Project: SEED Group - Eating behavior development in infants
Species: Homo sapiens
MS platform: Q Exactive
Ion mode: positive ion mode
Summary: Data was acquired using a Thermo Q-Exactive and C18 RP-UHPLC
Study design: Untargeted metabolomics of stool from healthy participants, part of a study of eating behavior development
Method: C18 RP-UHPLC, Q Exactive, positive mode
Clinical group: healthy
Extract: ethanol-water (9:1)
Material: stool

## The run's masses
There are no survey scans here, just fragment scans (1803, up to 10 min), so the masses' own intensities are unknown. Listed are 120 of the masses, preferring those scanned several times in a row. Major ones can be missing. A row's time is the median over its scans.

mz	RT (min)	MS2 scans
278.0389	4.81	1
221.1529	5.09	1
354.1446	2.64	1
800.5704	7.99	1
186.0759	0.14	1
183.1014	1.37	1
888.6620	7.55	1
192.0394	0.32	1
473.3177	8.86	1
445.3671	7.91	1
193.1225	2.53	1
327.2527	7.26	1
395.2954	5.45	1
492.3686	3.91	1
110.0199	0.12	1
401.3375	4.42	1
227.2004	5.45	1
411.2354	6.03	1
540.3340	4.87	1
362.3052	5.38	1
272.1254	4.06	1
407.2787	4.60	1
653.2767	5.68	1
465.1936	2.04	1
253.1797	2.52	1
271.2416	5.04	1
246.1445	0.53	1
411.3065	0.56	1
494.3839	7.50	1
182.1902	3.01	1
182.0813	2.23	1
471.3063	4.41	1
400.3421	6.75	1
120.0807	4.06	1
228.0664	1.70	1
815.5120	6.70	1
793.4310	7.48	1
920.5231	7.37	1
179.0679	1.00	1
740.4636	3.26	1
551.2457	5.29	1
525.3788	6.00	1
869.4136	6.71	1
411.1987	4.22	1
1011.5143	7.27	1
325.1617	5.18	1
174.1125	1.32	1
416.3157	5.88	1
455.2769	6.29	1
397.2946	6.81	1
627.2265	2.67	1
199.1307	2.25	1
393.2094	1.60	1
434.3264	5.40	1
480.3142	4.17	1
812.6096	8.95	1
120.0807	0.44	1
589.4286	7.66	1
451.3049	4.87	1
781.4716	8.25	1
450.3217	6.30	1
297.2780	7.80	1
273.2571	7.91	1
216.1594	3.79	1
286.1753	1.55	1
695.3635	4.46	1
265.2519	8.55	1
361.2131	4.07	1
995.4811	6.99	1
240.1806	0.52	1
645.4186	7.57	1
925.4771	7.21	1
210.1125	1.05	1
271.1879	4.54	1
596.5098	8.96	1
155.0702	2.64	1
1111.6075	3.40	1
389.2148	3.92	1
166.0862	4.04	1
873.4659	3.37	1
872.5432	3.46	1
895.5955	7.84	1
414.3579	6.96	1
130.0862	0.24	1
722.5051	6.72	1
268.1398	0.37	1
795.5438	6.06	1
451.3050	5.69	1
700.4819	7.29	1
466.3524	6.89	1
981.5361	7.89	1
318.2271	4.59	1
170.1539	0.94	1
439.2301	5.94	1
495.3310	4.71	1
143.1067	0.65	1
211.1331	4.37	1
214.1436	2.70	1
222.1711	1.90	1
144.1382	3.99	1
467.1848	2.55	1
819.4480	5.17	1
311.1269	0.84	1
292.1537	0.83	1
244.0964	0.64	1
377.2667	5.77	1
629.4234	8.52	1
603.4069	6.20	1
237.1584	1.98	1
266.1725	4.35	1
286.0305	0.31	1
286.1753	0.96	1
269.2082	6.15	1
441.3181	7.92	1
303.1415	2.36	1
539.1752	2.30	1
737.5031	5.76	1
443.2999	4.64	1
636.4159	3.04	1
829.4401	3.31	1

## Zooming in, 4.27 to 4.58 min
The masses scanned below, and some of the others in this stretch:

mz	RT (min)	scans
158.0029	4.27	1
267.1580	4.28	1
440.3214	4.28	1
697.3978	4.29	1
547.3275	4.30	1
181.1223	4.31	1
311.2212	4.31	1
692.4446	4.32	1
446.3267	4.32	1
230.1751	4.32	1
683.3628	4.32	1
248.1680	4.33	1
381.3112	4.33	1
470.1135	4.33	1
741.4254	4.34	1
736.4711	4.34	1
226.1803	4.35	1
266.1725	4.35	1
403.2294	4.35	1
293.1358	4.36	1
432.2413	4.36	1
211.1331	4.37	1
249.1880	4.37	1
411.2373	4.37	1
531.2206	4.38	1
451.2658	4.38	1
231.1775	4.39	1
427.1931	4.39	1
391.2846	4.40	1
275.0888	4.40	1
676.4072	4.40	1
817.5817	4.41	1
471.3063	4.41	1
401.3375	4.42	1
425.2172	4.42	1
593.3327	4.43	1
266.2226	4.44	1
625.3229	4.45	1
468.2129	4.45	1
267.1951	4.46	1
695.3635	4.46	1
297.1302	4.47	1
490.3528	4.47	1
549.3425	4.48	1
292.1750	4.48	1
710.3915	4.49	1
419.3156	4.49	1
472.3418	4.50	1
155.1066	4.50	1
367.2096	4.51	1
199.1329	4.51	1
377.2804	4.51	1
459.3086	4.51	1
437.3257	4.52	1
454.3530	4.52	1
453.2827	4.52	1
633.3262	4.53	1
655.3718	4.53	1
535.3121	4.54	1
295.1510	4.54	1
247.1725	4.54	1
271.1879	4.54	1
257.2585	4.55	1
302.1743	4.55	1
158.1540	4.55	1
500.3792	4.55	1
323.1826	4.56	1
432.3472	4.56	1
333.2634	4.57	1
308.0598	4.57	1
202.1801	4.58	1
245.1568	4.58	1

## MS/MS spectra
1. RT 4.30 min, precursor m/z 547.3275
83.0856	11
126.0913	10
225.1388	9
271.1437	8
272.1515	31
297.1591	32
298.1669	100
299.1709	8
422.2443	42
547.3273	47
Likely formula C32H42N4O4 ([M+H]+, ion C32H43N4O4+). This scan alone may not settle the call. (p = 0.72).
Peaks: 83.0856 C6H11+; 126.0913 C7H12NO+; 225.1388 C15H17N2+; 271.1437 C16H19N2O2+; 272.1515 C16H20N2O2+•; 297.1591 C18H21N2O2+; 298.1669 C18H22N2O2+•; 422.2443 C25H32N3O3+; 547.3273 C32H43N4O4+ (precursor)

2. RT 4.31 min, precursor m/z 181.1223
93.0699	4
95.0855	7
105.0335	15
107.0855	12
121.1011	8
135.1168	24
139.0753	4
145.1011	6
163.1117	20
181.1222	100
Level 2: Dihydroactinidiolide | C11H16O2 | [M+H]+ | C1(C)(C)CCCC2(C)OC(=O)C=C12. Compound class: Organoheterocyclic compounds > Benzofurans.
Peaks: 93.0699 C7H9+ (loss of C4H8O2); 95.0855 C7H11+ (loss of C4H6O2); 107.0855 C8H11+ (loss of C3H6O2); 135.1168 C10H15+ (loss of CH2O2); 139.0753 C8H11O2+ (loss of C3H6); 145.1011 C11H13+ (loss of 2 H2O); 163.1117 C11H15O+ (loss of H2O); 181.1222 C11H17O2+ (precursor)

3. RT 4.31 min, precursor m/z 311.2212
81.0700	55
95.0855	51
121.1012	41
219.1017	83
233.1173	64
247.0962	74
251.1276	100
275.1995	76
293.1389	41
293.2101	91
Losses from the precursor: H2O to 293.2101, 2 H2O to 275.1995. Low-mass fragments fit 95.0855 C7H11+, 81.0700 C6H9+. No formula scored well. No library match.

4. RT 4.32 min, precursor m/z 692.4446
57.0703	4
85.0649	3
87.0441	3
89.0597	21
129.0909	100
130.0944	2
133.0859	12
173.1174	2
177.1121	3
Likely formula C31H62O15 ([M+NH4]+, ion C31H66NO15+). (p = 0.98).
Peaks: 89.0597 C4H9O2+; 129.0909 C7H13O2+; 133.0859 C6H13O3+
Possible structures for C31H62O15 [M+NH4]+ (probability): CCC(C)C(=O)OCCOCCOCCOCCOCCOCCOCCOCCOCCOCCOCCOCCOCCO (in silico): 0.05; CCCCC(=O)OCCOCCOCCOCCOCCOCCOCCOCCOCCOCCOCCOCCOCCO (in silico): 0.04; CC(C)CC(=O)OCCOCCOCCOCCOCCOCCOCCOCCOCCOCCOCCOCCOCCO (in silico): 0.03; none of these: 0.88

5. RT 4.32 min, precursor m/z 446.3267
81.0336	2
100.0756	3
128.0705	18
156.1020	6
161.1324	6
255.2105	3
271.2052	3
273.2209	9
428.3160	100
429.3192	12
The ion is C27H44NO4+. (p = 1.00). Likely class: Steroids and steroid derivatives.
Peaks: 128.0705 C6H10NO2+; 156.1020 C8H14NO2+; 161.1324 C12H17+; 273.2209 C19H29O+; 428.3160 C27H42NO3+ (loss of H2O)

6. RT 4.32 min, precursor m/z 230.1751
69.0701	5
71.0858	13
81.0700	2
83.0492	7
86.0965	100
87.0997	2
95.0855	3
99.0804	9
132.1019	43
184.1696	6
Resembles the [M+H]+ spectrum of Leu-C7:0 (CCCCCCC(=O)NC(CC(C)C)C(=O)O, m/z 244.1907); the precursor differs by -CH2. 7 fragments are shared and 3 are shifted. So [M+H]+ of C12H23NO3. Most simply one CH2 fewer (demethylated form or lower homolog), position undetermined.
Peaks: 69.0701 C5H9+; 71.0858 C5H11+; 81.0700 C6H9+; 86.0965 C5H12N+; 95.0855 C7H11+; 99.0804 C6H11O+; 132.1019 C6H14NO2+ (loss of C6H10O); 184.1696 C11H22NO+ (loss of CH2O2)

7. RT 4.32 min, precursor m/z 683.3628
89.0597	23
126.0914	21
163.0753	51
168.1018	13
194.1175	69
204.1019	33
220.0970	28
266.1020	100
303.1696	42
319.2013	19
Low-mass fragments fit 89.0597 C4H9O2+. Possible markers: 89.0597 (polyethylene glycol unit). No formula scored well. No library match.

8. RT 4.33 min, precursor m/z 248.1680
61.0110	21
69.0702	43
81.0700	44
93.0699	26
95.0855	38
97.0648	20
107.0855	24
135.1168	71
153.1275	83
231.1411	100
Tentative composition C12H26NO2S+. Another ion of the same compound would help confirm this. (p = 0.88).
Peaks: 61.0110 C2H5S+; 69.0702 C5H9+; 81.0700 C6H9+; 93.0699 C7H9+; 95.0855 C7H11+; 97.0648 C6H9O+; 107.0855 C8H11+; 135.1168 C10H15+; 153.1275 C10H17O+; 231.1411 C12H23O2S+ (loss of NH3)

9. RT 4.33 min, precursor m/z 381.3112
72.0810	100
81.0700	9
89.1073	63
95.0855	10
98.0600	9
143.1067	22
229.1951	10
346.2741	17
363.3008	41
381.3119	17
Likely formula C22H40N2O3 ([M+H]+, ion C22H41N2O3+). (p = 0.81).
Peaks: 72.0810 C4H10N+; 81.0700 C6H9+; 89.1073 C4H13N2+; 95.0855 C7H11+; 98.0600 C5H8NO+; 143.1067 C8H15O2+; 346.2741 C22H36NO2+ (loss of H2O + NH3); 363.3008 C22H39N2O2+ (loss of H2O); 381.3119 C22H41N2O3+ (precursor)
Possible structures for C22H40N2O3 [M+H]+ (probability): CCCCCC(O)C=CC1CCC(=O)C1CCCCC(=O)NCCCCN (in silico): 0.11; none of these: 0.89

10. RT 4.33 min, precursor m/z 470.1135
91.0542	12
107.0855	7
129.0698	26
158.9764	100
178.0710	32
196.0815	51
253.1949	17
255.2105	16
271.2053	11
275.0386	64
Tentative formulas, best first: C16H24NO15+ 0.57. If C16H24NO15+: peaks explained: 275.0386 C10H11O9+, 196.0815 C6H14NO6+, 178.0710 C6H12NO5+, 129.0698 C10H9+, 107.0855 C8H11+, 91.0542 C7H7+. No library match.

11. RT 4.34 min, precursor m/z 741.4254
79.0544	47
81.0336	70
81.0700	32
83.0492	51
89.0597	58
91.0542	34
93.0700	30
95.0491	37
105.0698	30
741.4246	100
Low-mass fragments fit 105.0698 C8H9+, 93.0700 C7H9+, 91.0542 C7H7+, 89.0597 C4H9O2+, 81.0700 C6H9+, 81.0336 C5H5O+, 79.0544 C6H7+. Possible markers: 91.0542 (benzyl or tropylium), 89.0597 (polyethylene glycol unit). No formula scored well. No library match.

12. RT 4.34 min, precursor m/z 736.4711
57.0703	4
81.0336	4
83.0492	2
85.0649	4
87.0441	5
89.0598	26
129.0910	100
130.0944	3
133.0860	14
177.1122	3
Low-mass fragments fit 89.0598 C4H9O2+, 87.0441 C4H7O2+. Possible markers: 89.0598 (polyethylene glycol unit). No formula scored well. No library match.

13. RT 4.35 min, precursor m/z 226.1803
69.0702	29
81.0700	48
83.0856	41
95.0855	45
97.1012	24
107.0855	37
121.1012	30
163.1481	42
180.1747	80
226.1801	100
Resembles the [M+H-H2O]+ spectrum of FA 13:1;O2 (m/z 227.1642); the precursor differs by +HN -O. 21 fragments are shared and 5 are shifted. That gives C13H24NO2+. The link is tentative.
Peaks: 69.0702 C5H9+; 81.0700 C6H9+; 83.0856 C6H11+; 95.0855 C7H11+; 97.1012 C7H13+; 107.0855 C8H11+; 163.1481 C12H19+ (loss of CH5NO2); 180.1747 C12H22N+ (loss of CH2O2); 226.1801 C13H24NO2+ (precursor)

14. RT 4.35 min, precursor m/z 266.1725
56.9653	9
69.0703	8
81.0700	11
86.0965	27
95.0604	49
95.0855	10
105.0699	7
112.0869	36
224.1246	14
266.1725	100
Tentative composition C13H25NNaO3+. Another ion of the same compound would help confirm this.

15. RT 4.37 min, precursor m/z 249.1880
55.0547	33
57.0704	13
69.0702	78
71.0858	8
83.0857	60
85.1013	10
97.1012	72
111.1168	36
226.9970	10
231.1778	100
Likely formula C13H28O2S ([M+H]+, ion C13H29O2S+). (p = 0.98). Likely class: Fatty Acyls.
Peaks: 55.0547 C4H7+; 57.0704 C4H9+; 69.0702 C5H9+; 71.0858 C5H11+; 83.0857 C6H11+; 85.1013 C6H13+; 97.1012 C7H13+; 111.1168 C8H15+; 231.1778 C13H27OS+ (loss of H2O)

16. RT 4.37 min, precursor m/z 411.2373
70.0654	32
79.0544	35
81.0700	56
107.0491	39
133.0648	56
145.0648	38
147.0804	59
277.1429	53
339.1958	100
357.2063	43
Losses from the precursor: 3 H2O to 357.2063. Low-mass fragments fit 81.0700 C6H9+, 79.0544 C6H7+, 70.0654 C4H8N+. Possible markers: 70.0654 (proline immonium). No formula scored well. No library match.

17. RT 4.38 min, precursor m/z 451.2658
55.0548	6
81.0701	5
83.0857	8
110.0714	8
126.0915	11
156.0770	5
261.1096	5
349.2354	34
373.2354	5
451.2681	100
Low-mass fragments fit 126.0915 C7H12NO+, 83.0857 C6H11+, 81.0701 C6H9+, 55.0548 C4H7+. No formula scored well. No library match.

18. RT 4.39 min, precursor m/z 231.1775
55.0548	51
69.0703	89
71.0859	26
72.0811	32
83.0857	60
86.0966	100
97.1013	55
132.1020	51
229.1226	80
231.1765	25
Elutes with scan 15, and together they fit one molecule, C13H28O2S, as [M+H]+ there and [M+H-H2O]+ here. From this scan alone: Low-mass fragments fit 97.1013 C7H13+, 83.0857 C6H11+, 71.0859 C5H11+, 69.0703 C5H9+, 55.0548 C4H7+. No formula scored well. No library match.

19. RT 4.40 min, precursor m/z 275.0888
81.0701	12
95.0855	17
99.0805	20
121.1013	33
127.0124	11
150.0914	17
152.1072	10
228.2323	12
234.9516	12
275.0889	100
Low-mass fragments fit 95.0855 C7H11+, 81.0701 C6H9+. No formula scored well. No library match.

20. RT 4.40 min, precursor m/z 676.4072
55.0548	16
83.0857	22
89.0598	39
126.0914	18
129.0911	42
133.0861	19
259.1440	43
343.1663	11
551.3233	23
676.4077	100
Low-mass fragments fit 133.0861 C6H13O3+, 89.0598 C4H9O2+, 83.0857 C6H11+, 55.0548 C4H7+. Possible markers: 133.0861 (polyethylene glycol unit), 89.0598 (polyethylene glycol unit). No formula scored well. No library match.

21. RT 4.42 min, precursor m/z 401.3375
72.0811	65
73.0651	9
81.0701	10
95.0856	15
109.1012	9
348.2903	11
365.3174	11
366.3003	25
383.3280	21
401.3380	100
Likely formula C22H44N2O4 ([M+H]+, ion C22H45N2O4+). (p = 0.96).
Peaks: 72.0811 C4H10N+; 73.0651 C4H9O+; 81.0701 C6H9+; 95.0856 C7H11+; 109.1012 C8H13+; 348.2903 C22H38NO2+ (loss of 2 H2O + NH3); 365.3174 C22H41N2O2+ (loss of 2 H2O); 366.3003 C22H40NO3+ (loss of H2O + NH3); 383.3280 C22H43N2O3+ (loss of H2O); 401.3380 C22H45N2O4+ (precursor)

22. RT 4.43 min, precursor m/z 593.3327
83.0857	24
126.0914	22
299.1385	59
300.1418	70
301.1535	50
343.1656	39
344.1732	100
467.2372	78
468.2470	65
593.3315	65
Likely formula C33H44N4O6 ([M+H]+, ion C33H45N4O6+). (p = 0.77). Likely class: Tetrapyrroles and derivatives.
Peaks: 83.0857 C6H11+; 126.0914 C7H12NO+; 299.1385 C17H19N2O3+; 300.1418 C12H20N4O5+•; 301.1535 C17H21N2O3+; 343.1656 C19H23N2O4+; 344.1732 C19H24N2O4+•; 468.2470 C26H34N3O5+; 593.3315 C33H45N4O6+ (precursor)
Possible structures for C33H44N4O6 [M+H]+ (probability): Urobilinogen, CCC1=C(C)C(Cc2[nH]c(Cc3[nH]c(CC4NC(=O)C(C)=C4CC)c(C)c3CCC(=O)O)c(CCC(=O)O)c2C)NC1=O: 0.51; CCC=C(C)C(Cc1[nH]c(C=C2N=C(CC3NC(=O)C(C)=C3CC)C(C)=C2CCC(=O)O)c(CCC(=O)O)c1C)NC=O: 0.09; none of these: 0.40

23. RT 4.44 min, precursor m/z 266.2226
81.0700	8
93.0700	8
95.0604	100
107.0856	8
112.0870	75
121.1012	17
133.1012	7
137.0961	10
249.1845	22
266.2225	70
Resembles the [M+H]+ spectrum of N-[2-(1H-imidazol-5-yl)ethyl]hexanamide (CCCCCC(=O)NCCc1c[nH]cn1, m/z 210.1601); the precursor differs by +C4H8. (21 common, 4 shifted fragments) So [M+H]+ of C15H27N3O. The scaffold is a hypothesis.
Peaks: 81.0700 C6H9+; 93.0700 C7H9+; 95.0604 C5H7N2+; 107.0856 C8H11+; 112.0870 C5H10N3+; 133.1012 C10H13+; 266.2225 C15H28N3O+ (precursor)

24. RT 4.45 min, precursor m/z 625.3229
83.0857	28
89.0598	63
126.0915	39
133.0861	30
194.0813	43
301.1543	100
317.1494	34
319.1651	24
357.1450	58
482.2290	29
Tentative composition C33H45N4O8+. Another ion of the same compound would help confirm this. (p = 0.68).
Peaks: 83.0857 C6H11+; 126.0915 C7H12NO+; 194.0813 C10H12NO3+; 301.1543 C17H21N2O3+; 317.1494 C17H21N2O4+; 319.1651 C17H23N2O4+; 357.1450 C19H21N2O5+; 482.2290 C26H32N3O6+

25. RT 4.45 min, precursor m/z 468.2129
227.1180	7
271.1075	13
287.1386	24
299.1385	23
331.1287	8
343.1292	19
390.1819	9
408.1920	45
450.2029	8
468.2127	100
Likely formula C25H29N3O6 ([M+H]+, ion C25H30N3O6+). (p = 0.98). Likely class: Tetrapyrroles and derivatives.
Peaks: 227.1180 C14H15N2O+; 271.1075 C15H15N2O3+; 287.1386 C16H19N2O3+; 299.1385 C17H19N2O3+; 331.1287 C17H19N2O5+; 343.1292 C18H19N2O5+; 390.1819 C23H24N3O3+ (loss of C2H6O3); 408.1920 C23H26N3O4+ (loss of C2H4O2); 450.2029 C25H28N3O5+ (loss of H2O); 468.2127 C25H30N3O6+ (precursor)
Possible structures for C25H29N3O6 [M+H]+ (probability): CCC1=C(C)C(=Cc2[nH]c(C=C3NC(=O)C(C)=C3CCC(=O)O)c(CCC(=O)O)c2C)NC1=O (in silico): 0.10; CCC1=C(C)C(=O)NC1=Cc1[nH]c(C=C2NC(=O)C(C)=C2CCC(=O)O)c(CCC(=O)O)c1C (in silico): 0.03; none of these: 0.87

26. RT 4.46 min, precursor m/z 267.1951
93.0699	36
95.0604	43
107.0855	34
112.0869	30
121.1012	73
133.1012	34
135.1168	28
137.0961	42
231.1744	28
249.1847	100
The ion is C16H27O3+. (p = 1.00).
Peaks: 93.0699 C7H9+; 107.0855 C8H11+; 133.1012 C10H13+; 135.1168 C10H15+; 137.0961 C9H13O+; 231.1744 C16H23O+ (loss of 2 H2O); 249.1847 C16H25O2+ (loss of H2O)

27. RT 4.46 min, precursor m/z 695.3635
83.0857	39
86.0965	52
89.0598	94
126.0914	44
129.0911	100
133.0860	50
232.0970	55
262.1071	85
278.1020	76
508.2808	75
Low-mass fragments fit 89.0598 C4H9O2+, 86.0965 C5H12N+, 83.0857 C6H11+. Possible markers: 89.0598 (polyethylene glycol unit), 86.0965 (leucine or isoleucine immonium). No formula scored well. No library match.

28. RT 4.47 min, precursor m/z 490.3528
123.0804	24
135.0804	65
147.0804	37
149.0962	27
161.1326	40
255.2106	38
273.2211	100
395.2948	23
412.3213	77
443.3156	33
The ion is C29H48NO5+. (p = 0.97). Likely class: Steroids and steroid derivatives.
Peaks: 123.0804 C8H11O+; 135.0804 C9H11O+; 147.0804 C10H11O+; 149.0962 C10H13O+; 161.1326 C12H17+; 255.2106 C19H27+; 273.2211 C19H29O+; 395.2948 C27H39O2+; 412.3213 C27H42NO2+ (loss of C2H6O3); 443.3156 C28H43O4+ (loss of CH5NO)

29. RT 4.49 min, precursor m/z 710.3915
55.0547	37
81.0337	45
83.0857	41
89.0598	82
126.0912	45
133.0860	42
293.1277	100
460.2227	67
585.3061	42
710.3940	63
Low-mass fragments fit 89.0598 C4H9O2+, 83.0857 C6H11+, 81.0337 C5H5O+, 55.0547 C4H7+. Possible markers: 89.0598 (polyethylene glycol unit). No formula scored well. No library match.

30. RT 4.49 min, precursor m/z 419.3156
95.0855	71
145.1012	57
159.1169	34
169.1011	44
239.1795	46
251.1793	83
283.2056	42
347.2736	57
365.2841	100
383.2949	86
Level 3: related to the [M+H-H2O]+ ion of 5beta-Bufol, CC(CCCC(C)(O)CO)C1CCC2C3C(O)CC4CC(O)CCC4(C)C3CC(O)C12C, with -CH4 (-16.0313 Da). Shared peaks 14, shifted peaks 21. Ion formula C26H43O4+. The link is tentative.
Peaks: 95.0855 C7H11+; 145.1012 C11H13+; 159.1169 C12H15+; 169.1011 C13H13+; 347.2736 C26H35+; 365.2841 C26H37O+ (loss of 3 H2O); 383.2949 C26H39O2+ (loss of 2 H2O)

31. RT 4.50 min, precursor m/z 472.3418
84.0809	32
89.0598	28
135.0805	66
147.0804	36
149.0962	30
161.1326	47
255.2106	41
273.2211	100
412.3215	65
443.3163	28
The ion is C29H46NO4+. (p = 0.99). Likely class: Steroids and steroid derivatives.
Peaks: 84.0809 C5H10N+; 135.0805 C9H11O+; 147.0804 C10H11O+; 149.0962 C10H13O+; 161.1326 C12H17+; 255.2106 C19H27+; 273.2211 C19H29O+; 412.3215 C27H42NO2+ (loss of C2H4O2); 443.3163 C28H43O4+ (loss of CH3N)

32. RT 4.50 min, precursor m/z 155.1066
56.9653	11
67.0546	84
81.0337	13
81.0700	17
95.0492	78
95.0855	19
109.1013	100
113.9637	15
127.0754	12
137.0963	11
The ion is C9H15O2+. (p = 1.00).
Peaks: 67.0546 C5H7+ (loss of C4H8O2); 81.0337 C5H5O+ (loss of C4H10O); 81.0700 C6H9+ (loss of C3H6O2); 95.0492 C6H7O+ (loss of C3H8O); 95.0855 C7H11+ (loss of C2H4O2); 109.1013 C8H13+ (loss of CH2O2); 127.0754 C7H11O2+ (loss of C2H4); 137.0963 C9H13O+ (loss of H2O)

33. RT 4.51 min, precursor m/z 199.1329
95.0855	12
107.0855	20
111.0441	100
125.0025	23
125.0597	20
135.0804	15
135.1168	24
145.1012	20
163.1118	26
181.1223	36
The ion is C11H19O3+. (p = 1.00).
Peaks: 95.0855 C7H11+; 107.0855 C8H11+ (loss of C3H8O3); 111.0441 C6H7O2+ (loss of C5H12O); 125.0597 C7H9O2+ (loss of C4H10O); 135.0804 C9H11O+; 135.1168 C10H15+ (loss of CH2O2 + H2O); 145.1012 C11H13+ (loss of 3 H2O); 163.1118 C11H15O+ (loss of 2 H2O); 181.1223 C11H17O2+ (loss of H2O)

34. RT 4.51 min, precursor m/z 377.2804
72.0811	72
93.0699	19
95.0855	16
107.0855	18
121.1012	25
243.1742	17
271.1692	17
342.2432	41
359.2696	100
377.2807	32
Likely formula C22H36N2O3 ([M+H]+, ion C22H37N2O3+). (p = 0.95).
Peaks: 72.0811 C4H10N+; 93.0699 C7H9+; 95.0855 C7H11+; 107.0855 C8H11+; 243.1742 C17H23O+; 342.2432 C22H32NO2+ (loss of H2O + NH3); 359.2696 C22H35N2O2+ (loss of H2O); 377.2807 C22H37N2O3+ (precursor)

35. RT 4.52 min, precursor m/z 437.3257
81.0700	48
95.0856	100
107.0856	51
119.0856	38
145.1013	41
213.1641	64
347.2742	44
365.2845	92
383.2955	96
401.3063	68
Losses from the precursor: 2 H2O to 401.3063, 3 H2O to 383.2955. Low-mass fragments fit 145.1013 C11H13+, 119.0856 C9H11+, 107.0856 C8H11+, 95.0856 C7H11+, 81.0700 C6H9+. No formula scored well. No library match.

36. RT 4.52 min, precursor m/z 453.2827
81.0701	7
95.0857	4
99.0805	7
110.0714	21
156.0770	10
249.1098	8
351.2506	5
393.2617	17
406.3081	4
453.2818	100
Losses from the precursor: C2H4O2 to 393.2617. Low-mass fragments fit 95.0857 C7H11+, 81.0701 C6H9+. No formula scored well. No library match.

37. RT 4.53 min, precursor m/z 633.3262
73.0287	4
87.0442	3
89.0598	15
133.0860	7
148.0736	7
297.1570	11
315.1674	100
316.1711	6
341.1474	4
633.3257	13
Likely formula C33H46N4O7 ([M+Na]+, ion C33H46N4NaO7+). Another ion of the same compound would help confirm this. (p = 0.73).
Peaks: 148.0736 C7H11NNaO+; 633.3257 C33H46N4NaO7+ (precursor)

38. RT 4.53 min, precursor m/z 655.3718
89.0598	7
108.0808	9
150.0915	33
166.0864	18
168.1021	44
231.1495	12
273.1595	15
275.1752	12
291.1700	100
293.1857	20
Tentative composition C35H51N4O8+. (p = 0.88). Likely class: Tetrapyrroles and derivatives.
Peaks: 108.0808 C7H10N+; 150.0915 C9H12NO+; 166.0864 C9H12NO2+; 168.1021 C9H14NO2+; 231.1495 C14H19N2O+; 273.1595 C16H21N2O2+; 275.1752 C16H23N2O2+; 291.1700 C16H23N2O3+; 293.1857 C16H25N2O3+

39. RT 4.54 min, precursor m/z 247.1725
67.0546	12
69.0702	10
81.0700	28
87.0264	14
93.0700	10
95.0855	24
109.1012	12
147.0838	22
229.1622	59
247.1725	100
Level 4: C13H26O2S | [M+H]+.
Peaks: 67.0546 C5H7+; 69.0702 C5H9+; 81.0700 C6H9+; 87.0264 C4H7S+; 93.0700 C7H9+; 95.0855 C7H11+; 109.1012 C8H13+; 147.0838 C7H15OS+; 229.1622 C13H25OS+ (loss of H2O); 247.1725 C13H27O2S+ (precursor)

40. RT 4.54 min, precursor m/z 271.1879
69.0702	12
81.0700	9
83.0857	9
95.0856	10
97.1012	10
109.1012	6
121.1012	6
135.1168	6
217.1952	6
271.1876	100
Low-mass fragments fit 69.0702 C5H9+. No formula scored well. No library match.

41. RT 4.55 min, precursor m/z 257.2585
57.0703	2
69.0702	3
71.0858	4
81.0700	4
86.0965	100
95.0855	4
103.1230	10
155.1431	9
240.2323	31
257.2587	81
C15H32N2O, [M+H]+, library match (level 2). SMILES CCCCCCCCCC(=O)NCCCCCN.
Peaks: 57.0703 C4H9+; 69.0702 C5H9+; 71.0858 C5H11+; 81.0700 C6H9+; 86.0965 C5H12N+; 95.0855 C7H11+; 103.1230 C5H15N2+; 155.1431 C10H19O+; 240.2323 C15H30NO+ (loss of NH3); 257.2587 C15H33N2O+ (precursor)

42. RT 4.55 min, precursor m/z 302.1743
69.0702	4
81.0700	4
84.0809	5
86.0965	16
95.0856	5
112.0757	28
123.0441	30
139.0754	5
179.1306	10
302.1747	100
Likely formula C18H23NO3 ([M+H]+, ion C18H24NO3+). (p = 0.91).
Peaks: 69.0702 C5H9+; 81.0700 C6H9+; 84.0809 C5H10N+; 86.0965 C5H12N+; 95.0856 C7H11+; 112.0757 C6H10NO+; 123.0441 C7H7O2+; 139.0754 C8H11O2+; 179.1306 C11H17NO+•; 302.1747 C18H24NO3+ (precursor)
Possible structures for C18H23NO3 [M+H]+ (probability): O=C(C=CC=CCCc1ccc(O)c(O)c1)N1CCCCC1 (in silico): 0.19; none of these: 0.81

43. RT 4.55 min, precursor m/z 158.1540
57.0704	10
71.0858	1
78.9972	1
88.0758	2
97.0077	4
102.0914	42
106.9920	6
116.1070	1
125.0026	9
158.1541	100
Likely formula C9H19NO ([M+H]+, ion C9H20NO+). (p = 0.94).
Peaks: 57.0704 C4H9+; 88.0758 C4H10NO+ (loss of C5H10); 102.0914 C5H12NO+ (loss of C4H8); 158.1541 C9H20NO+ (precursor)

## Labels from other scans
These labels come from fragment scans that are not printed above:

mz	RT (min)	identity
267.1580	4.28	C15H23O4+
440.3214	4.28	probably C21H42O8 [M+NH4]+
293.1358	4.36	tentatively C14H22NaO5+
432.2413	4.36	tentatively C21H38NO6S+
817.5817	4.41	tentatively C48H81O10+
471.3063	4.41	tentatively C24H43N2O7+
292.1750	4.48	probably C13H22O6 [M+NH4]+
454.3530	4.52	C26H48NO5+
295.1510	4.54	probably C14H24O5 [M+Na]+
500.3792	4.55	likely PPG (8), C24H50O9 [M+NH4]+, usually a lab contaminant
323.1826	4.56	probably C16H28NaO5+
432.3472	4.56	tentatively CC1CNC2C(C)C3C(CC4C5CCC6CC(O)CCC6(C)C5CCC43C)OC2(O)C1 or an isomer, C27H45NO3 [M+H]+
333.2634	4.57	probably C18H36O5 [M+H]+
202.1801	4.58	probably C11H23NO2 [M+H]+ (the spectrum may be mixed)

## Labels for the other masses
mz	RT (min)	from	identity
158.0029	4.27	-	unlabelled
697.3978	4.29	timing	probably [M+Na]+ of the molecule that gives 692.4446 (C31H62O15)
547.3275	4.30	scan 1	probably C32H42N4O4 [M+H]+
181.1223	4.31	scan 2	putatively Dihydroactinidiolide, C11H16O2 [M+H]+
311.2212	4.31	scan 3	unlabelled
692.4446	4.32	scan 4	probably C31H62O15 [M+NH4]+
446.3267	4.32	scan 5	C27H44NO4+
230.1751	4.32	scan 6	probably C12H23NO3 [M+H]+
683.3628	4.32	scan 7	unlabelled
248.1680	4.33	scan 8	tentatively C12H26NO2S+
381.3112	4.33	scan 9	probably C22H40N2O3 [M+H]+
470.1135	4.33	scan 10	unlabelled
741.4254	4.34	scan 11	unlabelled
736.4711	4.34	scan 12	unlabelled
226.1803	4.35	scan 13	C13H24NO2+
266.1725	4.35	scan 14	tentatively C13H25NNaO3+
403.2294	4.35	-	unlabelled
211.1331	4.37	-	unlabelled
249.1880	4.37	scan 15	probably C13H28O2S [M+H]+
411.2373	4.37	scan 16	unlabelled
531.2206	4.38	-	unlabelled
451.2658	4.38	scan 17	unlabelled
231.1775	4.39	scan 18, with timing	probably [M+H-H2O]+ of the molecule that gives 249.1880 (C13H28O2S)
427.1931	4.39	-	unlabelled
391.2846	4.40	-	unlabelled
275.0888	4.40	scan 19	unlabelled
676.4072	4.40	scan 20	unlabelled
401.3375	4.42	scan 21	probably C22H44N2O4 [M+H]+
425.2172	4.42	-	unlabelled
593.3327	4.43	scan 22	probably C33H44N4O6 [M+H]+
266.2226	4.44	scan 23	probably C15H27N3O [M+H]+
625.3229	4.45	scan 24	tentatively C33H45N4O8+
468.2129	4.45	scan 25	probably C25H29N3O6 [M+H]+
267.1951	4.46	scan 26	C16H27O3+
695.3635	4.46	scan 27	unlabelled
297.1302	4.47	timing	probably [M+Na]+ of the molecule that gives 292.1750 (C13H22O6)
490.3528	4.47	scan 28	C29H48NO5+
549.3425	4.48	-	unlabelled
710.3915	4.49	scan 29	unlabelled
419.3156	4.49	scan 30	C26H43O4+
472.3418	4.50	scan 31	C29H46NO4+
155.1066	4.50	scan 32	C9H15O2+
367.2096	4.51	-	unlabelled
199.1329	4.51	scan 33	C11H19O3+
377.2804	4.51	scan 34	probably C22H36N2O3 [M+H]+
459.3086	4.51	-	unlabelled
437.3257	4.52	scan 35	unlabelled
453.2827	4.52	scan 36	unlabelled
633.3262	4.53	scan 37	probably C33H46N4O7 [M+Na]+
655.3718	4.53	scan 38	tentatively C35H51N4O8+
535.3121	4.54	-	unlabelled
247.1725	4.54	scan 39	probably C13H26O2S [M+H]+
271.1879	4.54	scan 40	unlabelled
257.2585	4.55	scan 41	putatively CCCCCCCCCC(=O)NCCCCCN, C15H32N2O [M+H]+
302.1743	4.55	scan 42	probably C18H23NO3 [M+H]+
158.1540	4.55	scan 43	probably C9H19NO [M+H]+
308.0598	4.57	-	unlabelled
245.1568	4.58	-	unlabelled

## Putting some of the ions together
- At 4.32 min, 2 masses probably come from one molecule, C31H62O15: 692.4446 [M+NH4]+ and 697.3978 [M+Na]+.
- At 4.37 min, 2 masses probably come from one molecule, C13H28O2S: 249.1880 [M+H]+ and 231.1775 [M+H-H2O]+.
- At 4.48 min, 2 masses probably come from one molecule, C13H22O6: 292.1750 [M+NH4]+ and 297.1302 [M+Na]+.